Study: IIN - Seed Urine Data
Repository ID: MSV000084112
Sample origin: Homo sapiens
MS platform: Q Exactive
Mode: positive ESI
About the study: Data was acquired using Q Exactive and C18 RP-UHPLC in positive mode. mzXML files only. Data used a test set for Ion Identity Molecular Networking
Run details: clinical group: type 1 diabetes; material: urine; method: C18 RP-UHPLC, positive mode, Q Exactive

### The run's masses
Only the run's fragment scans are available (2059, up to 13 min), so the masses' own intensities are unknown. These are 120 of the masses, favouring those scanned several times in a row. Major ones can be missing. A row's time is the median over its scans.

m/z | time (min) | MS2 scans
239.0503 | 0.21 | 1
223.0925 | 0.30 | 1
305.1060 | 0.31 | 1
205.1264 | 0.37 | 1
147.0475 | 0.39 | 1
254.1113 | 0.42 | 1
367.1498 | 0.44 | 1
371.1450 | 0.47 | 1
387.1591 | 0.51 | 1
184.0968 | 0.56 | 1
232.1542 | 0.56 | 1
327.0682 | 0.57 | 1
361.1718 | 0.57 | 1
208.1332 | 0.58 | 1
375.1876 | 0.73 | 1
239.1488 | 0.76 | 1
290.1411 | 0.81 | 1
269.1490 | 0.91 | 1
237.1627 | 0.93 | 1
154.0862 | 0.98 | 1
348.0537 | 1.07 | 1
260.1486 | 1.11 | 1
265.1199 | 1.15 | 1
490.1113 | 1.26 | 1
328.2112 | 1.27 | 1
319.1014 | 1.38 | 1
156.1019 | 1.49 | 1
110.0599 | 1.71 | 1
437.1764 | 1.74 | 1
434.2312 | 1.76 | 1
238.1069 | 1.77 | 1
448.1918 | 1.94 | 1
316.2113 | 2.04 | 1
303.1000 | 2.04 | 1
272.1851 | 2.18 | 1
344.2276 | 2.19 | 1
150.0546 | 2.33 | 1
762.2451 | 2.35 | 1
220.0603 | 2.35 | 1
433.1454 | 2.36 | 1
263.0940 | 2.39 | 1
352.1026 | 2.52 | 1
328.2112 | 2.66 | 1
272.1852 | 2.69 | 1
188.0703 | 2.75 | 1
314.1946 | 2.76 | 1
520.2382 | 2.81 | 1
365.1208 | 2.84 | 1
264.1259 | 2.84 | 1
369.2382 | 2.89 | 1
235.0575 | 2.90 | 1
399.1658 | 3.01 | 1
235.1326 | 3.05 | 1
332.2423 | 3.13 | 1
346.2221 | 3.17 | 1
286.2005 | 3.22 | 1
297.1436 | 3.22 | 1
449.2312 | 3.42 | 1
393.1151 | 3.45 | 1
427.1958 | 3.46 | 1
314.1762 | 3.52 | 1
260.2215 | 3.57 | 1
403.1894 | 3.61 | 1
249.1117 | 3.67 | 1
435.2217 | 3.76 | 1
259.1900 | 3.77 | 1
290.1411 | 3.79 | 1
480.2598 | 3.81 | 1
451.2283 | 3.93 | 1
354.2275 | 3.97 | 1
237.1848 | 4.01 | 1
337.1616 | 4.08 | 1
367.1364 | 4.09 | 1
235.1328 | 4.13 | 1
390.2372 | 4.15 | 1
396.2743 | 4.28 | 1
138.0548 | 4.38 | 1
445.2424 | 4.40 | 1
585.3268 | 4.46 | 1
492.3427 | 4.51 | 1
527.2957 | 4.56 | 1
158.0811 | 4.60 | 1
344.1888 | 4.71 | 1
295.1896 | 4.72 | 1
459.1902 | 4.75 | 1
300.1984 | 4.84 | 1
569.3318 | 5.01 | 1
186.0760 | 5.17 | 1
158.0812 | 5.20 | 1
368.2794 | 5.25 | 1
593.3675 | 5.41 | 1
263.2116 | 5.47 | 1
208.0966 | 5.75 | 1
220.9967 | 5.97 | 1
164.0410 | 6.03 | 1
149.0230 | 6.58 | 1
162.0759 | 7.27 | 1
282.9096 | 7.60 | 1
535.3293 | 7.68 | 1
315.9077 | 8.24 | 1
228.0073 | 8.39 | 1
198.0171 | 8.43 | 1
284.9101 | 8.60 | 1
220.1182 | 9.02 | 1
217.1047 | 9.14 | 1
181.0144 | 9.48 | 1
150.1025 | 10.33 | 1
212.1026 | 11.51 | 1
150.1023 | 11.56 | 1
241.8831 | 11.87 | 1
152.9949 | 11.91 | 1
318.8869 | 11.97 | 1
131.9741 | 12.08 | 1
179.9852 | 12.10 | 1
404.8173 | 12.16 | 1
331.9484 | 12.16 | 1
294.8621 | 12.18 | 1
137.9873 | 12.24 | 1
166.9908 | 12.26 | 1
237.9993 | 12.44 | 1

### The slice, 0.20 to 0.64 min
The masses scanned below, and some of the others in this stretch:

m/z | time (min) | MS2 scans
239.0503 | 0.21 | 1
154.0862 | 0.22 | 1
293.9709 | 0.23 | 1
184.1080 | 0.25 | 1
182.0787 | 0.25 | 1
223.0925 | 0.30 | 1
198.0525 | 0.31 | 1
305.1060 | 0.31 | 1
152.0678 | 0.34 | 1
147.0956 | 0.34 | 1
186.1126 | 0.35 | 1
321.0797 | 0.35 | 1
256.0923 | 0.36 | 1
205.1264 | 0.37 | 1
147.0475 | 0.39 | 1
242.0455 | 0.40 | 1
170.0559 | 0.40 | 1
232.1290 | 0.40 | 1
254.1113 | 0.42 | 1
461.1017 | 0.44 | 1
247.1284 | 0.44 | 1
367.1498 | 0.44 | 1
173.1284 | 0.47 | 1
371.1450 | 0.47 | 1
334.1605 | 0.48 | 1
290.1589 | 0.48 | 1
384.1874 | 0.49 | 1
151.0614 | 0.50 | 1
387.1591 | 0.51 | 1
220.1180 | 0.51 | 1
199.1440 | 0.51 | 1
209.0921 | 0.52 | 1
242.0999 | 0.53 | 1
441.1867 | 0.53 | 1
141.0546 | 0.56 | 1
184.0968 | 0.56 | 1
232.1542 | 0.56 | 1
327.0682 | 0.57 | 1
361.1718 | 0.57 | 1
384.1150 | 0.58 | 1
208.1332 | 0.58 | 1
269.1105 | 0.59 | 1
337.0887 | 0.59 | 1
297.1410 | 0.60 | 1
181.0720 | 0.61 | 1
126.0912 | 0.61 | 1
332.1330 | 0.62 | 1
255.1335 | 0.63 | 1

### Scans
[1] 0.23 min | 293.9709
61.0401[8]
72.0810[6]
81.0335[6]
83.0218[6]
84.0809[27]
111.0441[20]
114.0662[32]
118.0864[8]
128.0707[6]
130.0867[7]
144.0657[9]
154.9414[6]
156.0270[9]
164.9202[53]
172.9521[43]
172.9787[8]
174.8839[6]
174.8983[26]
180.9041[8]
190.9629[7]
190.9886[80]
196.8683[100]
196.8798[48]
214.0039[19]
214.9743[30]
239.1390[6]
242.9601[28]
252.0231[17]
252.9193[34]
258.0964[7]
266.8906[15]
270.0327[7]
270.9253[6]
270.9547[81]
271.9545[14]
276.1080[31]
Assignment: Neutral losses: HPO3 to 214.0039. By mass alone: 84.0809 C5H10N+, 81.0335 C5H5O+, 72.0810 C4H10N+. Often a marker: 84.0809 (lysine or pipecolate immonium); isomers are possible.

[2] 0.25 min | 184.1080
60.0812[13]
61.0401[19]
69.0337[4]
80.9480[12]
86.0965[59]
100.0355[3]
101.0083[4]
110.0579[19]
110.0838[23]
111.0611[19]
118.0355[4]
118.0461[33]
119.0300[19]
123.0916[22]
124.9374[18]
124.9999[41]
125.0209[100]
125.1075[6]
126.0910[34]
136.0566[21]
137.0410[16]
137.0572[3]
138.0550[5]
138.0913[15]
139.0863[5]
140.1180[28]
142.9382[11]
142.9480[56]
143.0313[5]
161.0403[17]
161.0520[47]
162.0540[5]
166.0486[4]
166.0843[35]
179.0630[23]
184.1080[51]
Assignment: Ion formula probably C8H14N3O2+. This ion alone may not settle the call.

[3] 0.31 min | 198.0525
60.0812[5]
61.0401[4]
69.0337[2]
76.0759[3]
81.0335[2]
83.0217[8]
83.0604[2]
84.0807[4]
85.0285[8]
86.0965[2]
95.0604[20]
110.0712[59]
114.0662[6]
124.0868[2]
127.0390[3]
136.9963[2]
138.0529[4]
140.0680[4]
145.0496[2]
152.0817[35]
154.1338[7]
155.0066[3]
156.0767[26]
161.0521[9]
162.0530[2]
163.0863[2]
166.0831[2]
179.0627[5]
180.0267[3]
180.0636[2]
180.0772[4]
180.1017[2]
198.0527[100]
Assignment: By mass alone: 127.0390 C6H7O3+, 110.0712 C5H8N3+, 95.0604 C5H7N2+, 85.0285 C4H5O2+, 84.0807 C5H10N+, 60.0812 C3H10N+. Often a marker: 110.0712 (histidine immonium); isomers are possible.

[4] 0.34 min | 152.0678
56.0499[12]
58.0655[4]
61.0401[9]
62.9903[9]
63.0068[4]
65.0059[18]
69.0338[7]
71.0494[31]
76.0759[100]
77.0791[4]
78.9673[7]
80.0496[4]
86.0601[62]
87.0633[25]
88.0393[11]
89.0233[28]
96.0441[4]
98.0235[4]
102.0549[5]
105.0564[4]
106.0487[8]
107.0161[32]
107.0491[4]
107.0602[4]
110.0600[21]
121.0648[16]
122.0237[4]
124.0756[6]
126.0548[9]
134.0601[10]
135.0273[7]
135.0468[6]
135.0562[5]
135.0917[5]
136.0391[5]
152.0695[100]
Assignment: By mass alone: 110.0600 C6H8NO+, 88.0393 C3H6NO2+, 86.0601 C4H8NO+, 76.0759 C3H10NO+, 71.0494 C4H7O+, 69.0338 C4H5O+, 56.0499 C3H6N+.

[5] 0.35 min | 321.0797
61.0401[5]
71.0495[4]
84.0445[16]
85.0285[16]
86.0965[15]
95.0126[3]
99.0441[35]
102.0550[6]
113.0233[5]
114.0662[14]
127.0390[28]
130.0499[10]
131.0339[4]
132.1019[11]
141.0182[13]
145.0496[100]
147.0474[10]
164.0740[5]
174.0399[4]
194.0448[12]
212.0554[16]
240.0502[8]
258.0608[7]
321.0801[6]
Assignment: By mass alone: 130.0499 C5H8NO3+, 127.0390 C6H7O3+, 114.0662 C4H8N3O+, 102.0550 C4H8NO2+, 99.0441 C5H7O2+, 86.0965 C5H12N+, 85.0285 C4H5O2+, 84.0445 C4H6NO+. Often a marker: 84.0445 (glutamate or glutamine fragment); isomers are possible.

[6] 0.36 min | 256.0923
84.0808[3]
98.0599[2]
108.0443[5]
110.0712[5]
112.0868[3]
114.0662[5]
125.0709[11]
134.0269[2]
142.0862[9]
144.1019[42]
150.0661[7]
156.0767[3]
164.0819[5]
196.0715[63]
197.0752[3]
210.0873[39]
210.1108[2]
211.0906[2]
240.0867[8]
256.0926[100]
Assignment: Ion formula probably C10H14N3O5+. Likely class: Carboxylic acids and derivatives.
Peak assignments:
m/z 84.0808 C5H10N+
m/z 108.0443 C6H6NO+
m/z 110.0712 C5H8N3+
m/z 112.0868 C5H10N3+
m/z 114.0662 C4H8N3O+
m/z 125.0709 C6H9N2O+
m/z 142.0862 C7H12NO2+
m/z 144.1019 C7H14NO2+
m/z 150.0661 C7H8N3O+
m/z 156.0767 C6H10N3O2+
m/z 164.0819 C8H10N3O+
m/z 196.0715 C8H10N3O3+
m/z 210.0873 C9H12N3O3+
m/z 256.0926 precursor

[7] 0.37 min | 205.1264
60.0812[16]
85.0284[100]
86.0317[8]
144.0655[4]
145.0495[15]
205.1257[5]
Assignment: The ion is C9H18NO4+. Likely class: Carboxylic acids and derivatives. The selected precursor is its M+1 isotope peak.

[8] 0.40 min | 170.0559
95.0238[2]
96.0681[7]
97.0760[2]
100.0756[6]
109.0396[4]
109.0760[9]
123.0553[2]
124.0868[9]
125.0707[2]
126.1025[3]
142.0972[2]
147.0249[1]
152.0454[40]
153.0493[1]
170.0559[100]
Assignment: Likely formula C6H7N3O3 ([M+H]+, ion C6H8N3O3+).
Peak assignments:
m/z 95.0238 C4H3N2O+
m/z 109.0396 C5H5N2O+
m/z 152.0454 C6H6N3O2+
m/z 170.0559 precursor

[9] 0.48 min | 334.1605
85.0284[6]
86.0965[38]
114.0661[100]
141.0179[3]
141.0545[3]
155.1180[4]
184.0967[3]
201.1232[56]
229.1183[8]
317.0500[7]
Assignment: Likely formula C13H23N3O7 ([M+H]+, ion C13H24N3O7+). This scan alone may not settle the call.
Peak assignments:
m/z 85.0284 C4H5O2+
m/z 86.0965 C5H12N+
m/z 114.0661 C4H8N3O+
m/z 155.1180 C8H15N2O+
m/z 201.1232 C9H17N2O3+
m/z 229.1183 C10H17N2O4+

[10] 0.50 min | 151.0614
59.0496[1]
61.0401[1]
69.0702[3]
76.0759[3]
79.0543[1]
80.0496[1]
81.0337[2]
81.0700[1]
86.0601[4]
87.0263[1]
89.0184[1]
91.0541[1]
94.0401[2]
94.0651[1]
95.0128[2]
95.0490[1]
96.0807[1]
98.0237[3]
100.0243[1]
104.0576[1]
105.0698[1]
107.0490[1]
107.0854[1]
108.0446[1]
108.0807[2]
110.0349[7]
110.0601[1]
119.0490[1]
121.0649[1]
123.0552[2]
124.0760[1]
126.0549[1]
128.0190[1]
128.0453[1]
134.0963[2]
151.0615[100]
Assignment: The ion is C6H7N4O+.

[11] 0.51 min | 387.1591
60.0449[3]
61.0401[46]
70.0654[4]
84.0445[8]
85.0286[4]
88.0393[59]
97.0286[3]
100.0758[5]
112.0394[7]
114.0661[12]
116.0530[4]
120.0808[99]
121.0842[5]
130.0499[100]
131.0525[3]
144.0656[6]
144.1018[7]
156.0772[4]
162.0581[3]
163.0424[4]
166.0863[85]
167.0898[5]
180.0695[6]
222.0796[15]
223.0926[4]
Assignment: By mass alone: 144.1018 C7H14NO2+, 144.0656 C6H10NO3+, 130.0499 C5H8NO3+, 120.0808 C8H10N+, 114.0661 C4H8N3O+, 112.0394 C5H6NO2+, 100.0758 C5H10NO+, 88.0393 C3H6NO2+, 84.0445 C4H6NO+. Often a marker: 120.0808 (phenylalanine immonium); isomers are possible.

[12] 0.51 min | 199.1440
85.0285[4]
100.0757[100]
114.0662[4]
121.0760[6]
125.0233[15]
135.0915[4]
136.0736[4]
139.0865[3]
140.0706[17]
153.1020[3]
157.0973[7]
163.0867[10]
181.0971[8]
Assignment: The ion is C10H19N2O2+.
Peak assignments:
m/z 100.0757 C5H10NO+
m/z 121.0760 C7H9N2+
m/z 135.0915 C8H11N2+
m/z 140.0706 C7H10NO2+
m/z 157.0973 C7H13N2O2+

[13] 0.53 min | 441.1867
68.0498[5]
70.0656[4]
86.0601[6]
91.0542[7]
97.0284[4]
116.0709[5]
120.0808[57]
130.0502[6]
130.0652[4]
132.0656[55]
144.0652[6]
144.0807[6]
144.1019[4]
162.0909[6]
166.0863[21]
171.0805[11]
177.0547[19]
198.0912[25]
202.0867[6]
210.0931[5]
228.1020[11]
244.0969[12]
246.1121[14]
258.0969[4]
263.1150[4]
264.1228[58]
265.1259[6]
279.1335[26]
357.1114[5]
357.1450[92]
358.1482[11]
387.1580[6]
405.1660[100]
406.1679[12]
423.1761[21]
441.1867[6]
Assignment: Likely formula C20H28N2O9 ([M+H]+, ion C20H29N2O9+). Likely class: Carboxylic acids and derivatives.
Ranked candidates for C20H28N2O9 [M+H]+:
O=C(CNC(Cc1ccccc1)C(=O)N1CC(O)CC1C(=O)O)C(O)C(O)C(O)CO (in silico) 0.19
something else 0.81
Peak assignments:
m/z 68.0498 C4H6N+
m/z 70.0656 C4H8N+
m/z 86.0601 C4H8NO+
m/z 91.0542 C7H7+
m/z 116.0709 C5H10NO2+
m/z 120.0808 C8H10N+
m/z 130.0502 C5H8NO3+
m/z 130.0652 C9H8N+
m/z 132.0656 C5H10NO3+
m/z 144.0652 C6H10NO3+
m/z 144.0807 C10H10N+
m/z 162.0909 C10H12NO+
m/z 166.0863 C9H12NO2+
m/z 171.0805 C12H11O+
m/z 177.0547 C10H9O3+
m/z 198.0912 C13H12NO+
m/z 202.0867 C12H12NO2+
m/z 228.1020 C14H14NO2+
m/z 244.0969 C14H14NO3+
m/z 246.1121 C14H16NO3+
m/z 258.0969 C11H16NO6+
m/z 264.1228 C14H18NO4+
m/z 279.1335 C14H19N2O4+
m/z 357.1450 C19H21N2O5+
m/z 405.1660 C20H25N2O7+
m/z 423.1761 C20H27N2O8+
m/z 441.1867 precursor

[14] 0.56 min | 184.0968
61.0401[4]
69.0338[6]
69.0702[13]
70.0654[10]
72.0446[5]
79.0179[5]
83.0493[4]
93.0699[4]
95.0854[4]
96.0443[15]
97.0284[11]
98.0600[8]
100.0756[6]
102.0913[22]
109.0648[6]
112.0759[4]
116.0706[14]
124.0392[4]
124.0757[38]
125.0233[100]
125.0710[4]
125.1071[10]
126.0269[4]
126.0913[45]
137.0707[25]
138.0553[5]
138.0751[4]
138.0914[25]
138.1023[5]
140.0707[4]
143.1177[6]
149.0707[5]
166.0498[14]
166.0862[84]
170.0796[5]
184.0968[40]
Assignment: The ion is C9H14NO3+.
Peak assignments:
m/z 69.0338 C4H5O+
m/z 69.0702 C5H9+
m/z 70.0654 C4H8N+
m/z 72.0446 C3H6NO+
m/z 79.0179 C5H3O+
m/z 83.0493 C5H7O+
m/z 95.0854 C7H11+
m/z 96.0443 C5H6NO+
m/z 97.0284 C5H5O2+
m/z 98.0600 C5H8NO+
m/z 100.0756 C5H10NO+
m/z 102.0913 C5H12NO+
m/z 109.0648 C7H9O+
m/z 112.0759 C6H10NO+
m/z 116.0706 C5H10NO2+
m/z 124.0757 C7H10NO+
m/z 125.0233 C6H5O3+
m/z 126.0913 C7H12NO+
m/z 138.0553 C7H8NO2+
m/z 138.0914 C8H12NO+
m/z 140.0707 C7H10NO2+
m/z 166.0862 C9H12NO2+
m/z 184.0968 precursor

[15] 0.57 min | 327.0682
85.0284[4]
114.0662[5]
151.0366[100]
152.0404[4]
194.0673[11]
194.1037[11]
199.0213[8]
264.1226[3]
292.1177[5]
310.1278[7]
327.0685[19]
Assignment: Likely formula C12H16O9 ([M+Na]+, ion C12H16NaO9+). Likely class: Organooxygen compounds.
Ranked candidates for C12H16O9 [M+Na]+:
CC1=C(OC2OC(C(=O)O)C(O)C(O)C2O)C(=O)C(C)O1 (in silico) 0.11
something else 0.89
Peak assignments:
m/z 151.0366 C6H8NaO3+
m/z 199.0213 C6H8NaO6+
m/z 327.0685 precursor

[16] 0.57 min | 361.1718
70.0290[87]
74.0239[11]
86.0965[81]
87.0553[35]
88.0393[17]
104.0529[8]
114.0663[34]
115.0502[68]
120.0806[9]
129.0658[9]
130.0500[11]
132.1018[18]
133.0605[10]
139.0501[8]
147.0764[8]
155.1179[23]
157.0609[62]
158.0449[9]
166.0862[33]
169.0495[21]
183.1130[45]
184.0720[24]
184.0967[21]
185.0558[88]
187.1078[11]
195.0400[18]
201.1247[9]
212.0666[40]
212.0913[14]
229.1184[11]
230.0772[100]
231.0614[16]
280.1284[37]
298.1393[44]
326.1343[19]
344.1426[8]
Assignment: Likely formula C14H24N4O7 ([M+H]+, ion C14H25N4O7+).
Peak assignments:
m/z 70.0290 C3H4NO+
m/z 74.0239 C2H4NO2+
m/z 86.0965 C5H12N+
m/z 87.0553 C3H7N2O+
m/z 88.0393 C3H6NO2+
m/z 114.0663 C4H8N3O+
m/z 115.0502 C4H7N2O2+
m/z 120.0806 C8H10N+
m/z 129.0658 C5H9N2O2+
m/z 130.0500 C5H8NO3+
m/z 132.1018 C6H14NO2+
m/z 133.0605 C4H9N2O3+
m/z 139.0501 C6H7N2O2+
m/z 147.0764 C5H11N2O3+
m/z 155.1179 C8H15N2O+
m/z 157.0609 C6H9N2O3+
m/z 158.0449 C6H8NO4+
m/z 166.0862 C9H12NO2+
m/z 169.0495 C8H9O4+
m/z 183.1130 C9H15N2O2+
m/z 184.0967 C9H14NO3+
m/z 185.0558 C7H9N2O4+
m/z 187.1078 C8H15N2O3+
m/z 195.0400 C8H7N2O4+
m/z 212.0666 C8H10N3O4+
m/z 212.0913 C10H14NO4+
m/z 229.1184 C10H17N2O4+
m/z 230.0772 C8H12N3O5+
m/z 231.0614 C8H11N2O6+
m/z 280.1284 C13H18N3O4+
m/z 298.1393 C13H20N3O5+
m/z 326.1343 C14H20N3O6+

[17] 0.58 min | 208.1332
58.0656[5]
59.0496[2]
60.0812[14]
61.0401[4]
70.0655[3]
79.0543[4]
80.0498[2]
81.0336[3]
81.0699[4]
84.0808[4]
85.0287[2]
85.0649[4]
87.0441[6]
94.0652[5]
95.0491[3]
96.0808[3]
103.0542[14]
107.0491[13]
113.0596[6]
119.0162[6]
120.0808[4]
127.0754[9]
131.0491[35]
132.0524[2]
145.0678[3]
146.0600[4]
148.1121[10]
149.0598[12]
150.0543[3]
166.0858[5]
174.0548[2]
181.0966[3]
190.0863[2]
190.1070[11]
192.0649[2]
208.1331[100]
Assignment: The ion is C12H18NO2+.
Peak assignments:
m/z 58.0656 C3H8N+
m/z 59.0496 C3H7O+
m/z 60.0812 C3H10N+
m/z 70.0655 C4H8N+
m/z 79.0543 C6H7+
m/z 80.0498 C5H6N+
m/z 81.0336 C5H5O+
m/z 81.0699 C6H9+
m/z 84.0808 C5H10N+
m/z 85.0287 C4H5O2+
m/z 85.0649 C5H9O+
m/z 87.0441 C4H7O2+
m/z 94.0652 C6H8N+
m/z 95.0491 C6H7O+
m/z 96.0808 C6H10N+
m/z 103.0542 C8H7+
m/z 107.0491 C7H7O+
m/z 113.0596 C6H9O2+
m/z 120.0808 C8H10N+
m/z 127.0754 C7H11O2+
m/z 131.0491 C9H7O+
m/z 146.0600 C9H8NO+
m/z 148.1121 C10H14N+
m/z 149.0598 C9H9O2+
m/z 150.0543 C8H8NO2+
m/z 166.0858 C9H12NO2+
m/z 208.1331 precursor

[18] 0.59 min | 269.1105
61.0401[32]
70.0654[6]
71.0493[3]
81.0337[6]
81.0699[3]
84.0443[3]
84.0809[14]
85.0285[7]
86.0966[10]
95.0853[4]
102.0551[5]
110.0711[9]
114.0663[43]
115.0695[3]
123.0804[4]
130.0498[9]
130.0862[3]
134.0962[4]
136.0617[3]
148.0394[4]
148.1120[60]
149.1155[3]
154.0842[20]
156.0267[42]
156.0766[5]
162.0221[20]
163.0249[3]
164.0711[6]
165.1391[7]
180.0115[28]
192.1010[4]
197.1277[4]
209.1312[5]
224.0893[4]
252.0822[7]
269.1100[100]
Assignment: The ion is C10H18N2NaO5+. This scan alone may not settle the call.

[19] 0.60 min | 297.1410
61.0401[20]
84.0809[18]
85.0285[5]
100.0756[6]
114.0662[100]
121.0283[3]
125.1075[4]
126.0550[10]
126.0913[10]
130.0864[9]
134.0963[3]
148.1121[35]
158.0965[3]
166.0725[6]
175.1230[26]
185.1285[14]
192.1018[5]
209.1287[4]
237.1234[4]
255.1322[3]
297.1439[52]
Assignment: By mass alone: 130.0864 C6H12NO2+, 126.0913 C7H12NO+, 126.0550 C6H8NO2+, 114.0662 C4H8N3O+, 100.0756 C5H10NO+, 84.0809 C5H10N+. Often a marker: 84.0809 (lysine or pipecolate immonium); isomers are possible.

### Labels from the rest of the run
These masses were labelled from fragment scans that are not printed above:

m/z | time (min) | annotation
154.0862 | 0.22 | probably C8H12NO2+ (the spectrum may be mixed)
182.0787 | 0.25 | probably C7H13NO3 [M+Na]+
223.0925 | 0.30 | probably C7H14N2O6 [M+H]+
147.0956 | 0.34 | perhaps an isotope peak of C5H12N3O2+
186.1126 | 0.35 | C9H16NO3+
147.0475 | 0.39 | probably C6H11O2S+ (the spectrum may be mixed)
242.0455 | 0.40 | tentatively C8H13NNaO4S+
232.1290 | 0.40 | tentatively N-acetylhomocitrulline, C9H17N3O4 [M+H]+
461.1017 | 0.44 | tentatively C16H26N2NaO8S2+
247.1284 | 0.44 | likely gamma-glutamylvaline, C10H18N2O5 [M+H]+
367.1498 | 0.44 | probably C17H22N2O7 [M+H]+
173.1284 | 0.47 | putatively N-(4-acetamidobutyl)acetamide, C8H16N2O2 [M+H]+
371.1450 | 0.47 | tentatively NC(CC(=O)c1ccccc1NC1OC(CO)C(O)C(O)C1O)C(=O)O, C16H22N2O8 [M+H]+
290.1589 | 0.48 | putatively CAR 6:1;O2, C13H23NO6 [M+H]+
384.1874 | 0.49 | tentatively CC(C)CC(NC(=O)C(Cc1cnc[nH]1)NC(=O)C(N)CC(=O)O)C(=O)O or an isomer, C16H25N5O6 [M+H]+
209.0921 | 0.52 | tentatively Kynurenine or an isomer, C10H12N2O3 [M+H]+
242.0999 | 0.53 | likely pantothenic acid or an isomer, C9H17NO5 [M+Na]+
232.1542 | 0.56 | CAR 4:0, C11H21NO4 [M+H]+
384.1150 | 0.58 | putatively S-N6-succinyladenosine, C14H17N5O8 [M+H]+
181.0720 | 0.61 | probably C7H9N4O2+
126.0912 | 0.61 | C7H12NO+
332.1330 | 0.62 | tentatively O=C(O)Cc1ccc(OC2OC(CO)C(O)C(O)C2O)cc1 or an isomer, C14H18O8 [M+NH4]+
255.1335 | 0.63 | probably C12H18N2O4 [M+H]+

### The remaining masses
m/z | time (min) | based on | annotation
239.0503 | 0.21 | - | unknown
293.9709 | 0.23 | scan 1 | unknown
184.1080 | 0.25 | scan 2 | tentatively C8H14N3O2+
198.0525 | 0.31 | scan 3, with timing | probably [M+K]+ of the molecule that gives 182.0787 (C7H13NO3)
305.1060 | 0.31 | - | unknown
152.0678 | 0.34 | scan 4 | unknown
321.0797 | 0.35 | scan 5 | unknown
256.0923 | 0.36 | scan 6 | tentatively C10H14N3O5+
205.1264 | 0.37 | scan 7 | perhaps an isotope peak of C9H18NO4+
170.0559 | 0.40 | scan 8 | probably C6H7N3O3 [M+H]+
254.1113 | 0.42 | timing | probably [M+Na]+ of the molecule that gives 232.1290 (tentatively N-acetylhomocitrulline)
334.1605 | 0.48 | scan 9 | probably C13H23N3O7 [M+H]+
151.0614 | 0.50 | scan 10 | probably C6H7N4O+
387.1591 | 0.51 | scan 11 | unknown
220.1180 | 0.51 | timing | probably [M+H]+ of the molecule that gives 242.0999 (likely pantothenic acid or an isomer)
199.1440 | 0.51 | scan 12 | C10H19N2O2+
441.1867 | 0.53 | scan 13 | probably C20H28N2O9 [M+H]+
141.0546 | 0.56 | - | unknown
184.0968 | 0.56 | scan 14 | C9H14NO3+
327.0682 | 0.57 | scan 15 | probably C12H16O9 [M+Na]+
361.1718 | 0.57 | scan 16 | probably C14H24N4O7 [M+H]+
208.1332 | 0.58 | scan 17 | C12H18NO2+
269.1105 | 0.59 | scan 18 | probably C10H18N2NaO5+
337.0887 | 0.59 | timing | probably [M+Na]+ of the molecule that gives 332.1330 (tentatively O=C(O)Cc1ccc(OC2OC(CO)C(O)C(O)C2O)cc1 or an isomer)
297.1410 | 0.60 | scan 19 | unknown

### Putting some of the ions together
- At 0.25 min, 2 masses probably come from one molecule, C7H13NO3: 182.0787 [M+Na]+ and 198.0525 [M+K]+.
- At 0.40 min, 2 masses probably come from one molecule, tentatively N-acetylhomocitrulline (C9H17N3O4): 232.1290 [M+H]+ and 254.1113 [M+Na]+.
- At 0.53 min, 2 masses probably come from one molecule, likely pantothenic acid or an isomer (C9H17NO5): 242.0999 [M+Na]+ and 220.1180 [M+H]+.
- At 0.62 min, 2 masses probably come from one molecule, tentatively O=C(O)Cc1ccc(OC2OC(CO)C(O)C(O)C2O)cc1 or an isomer (C14H18O8): 332.1330 [M+NH4]+ and 337.0887 [M+Na]+.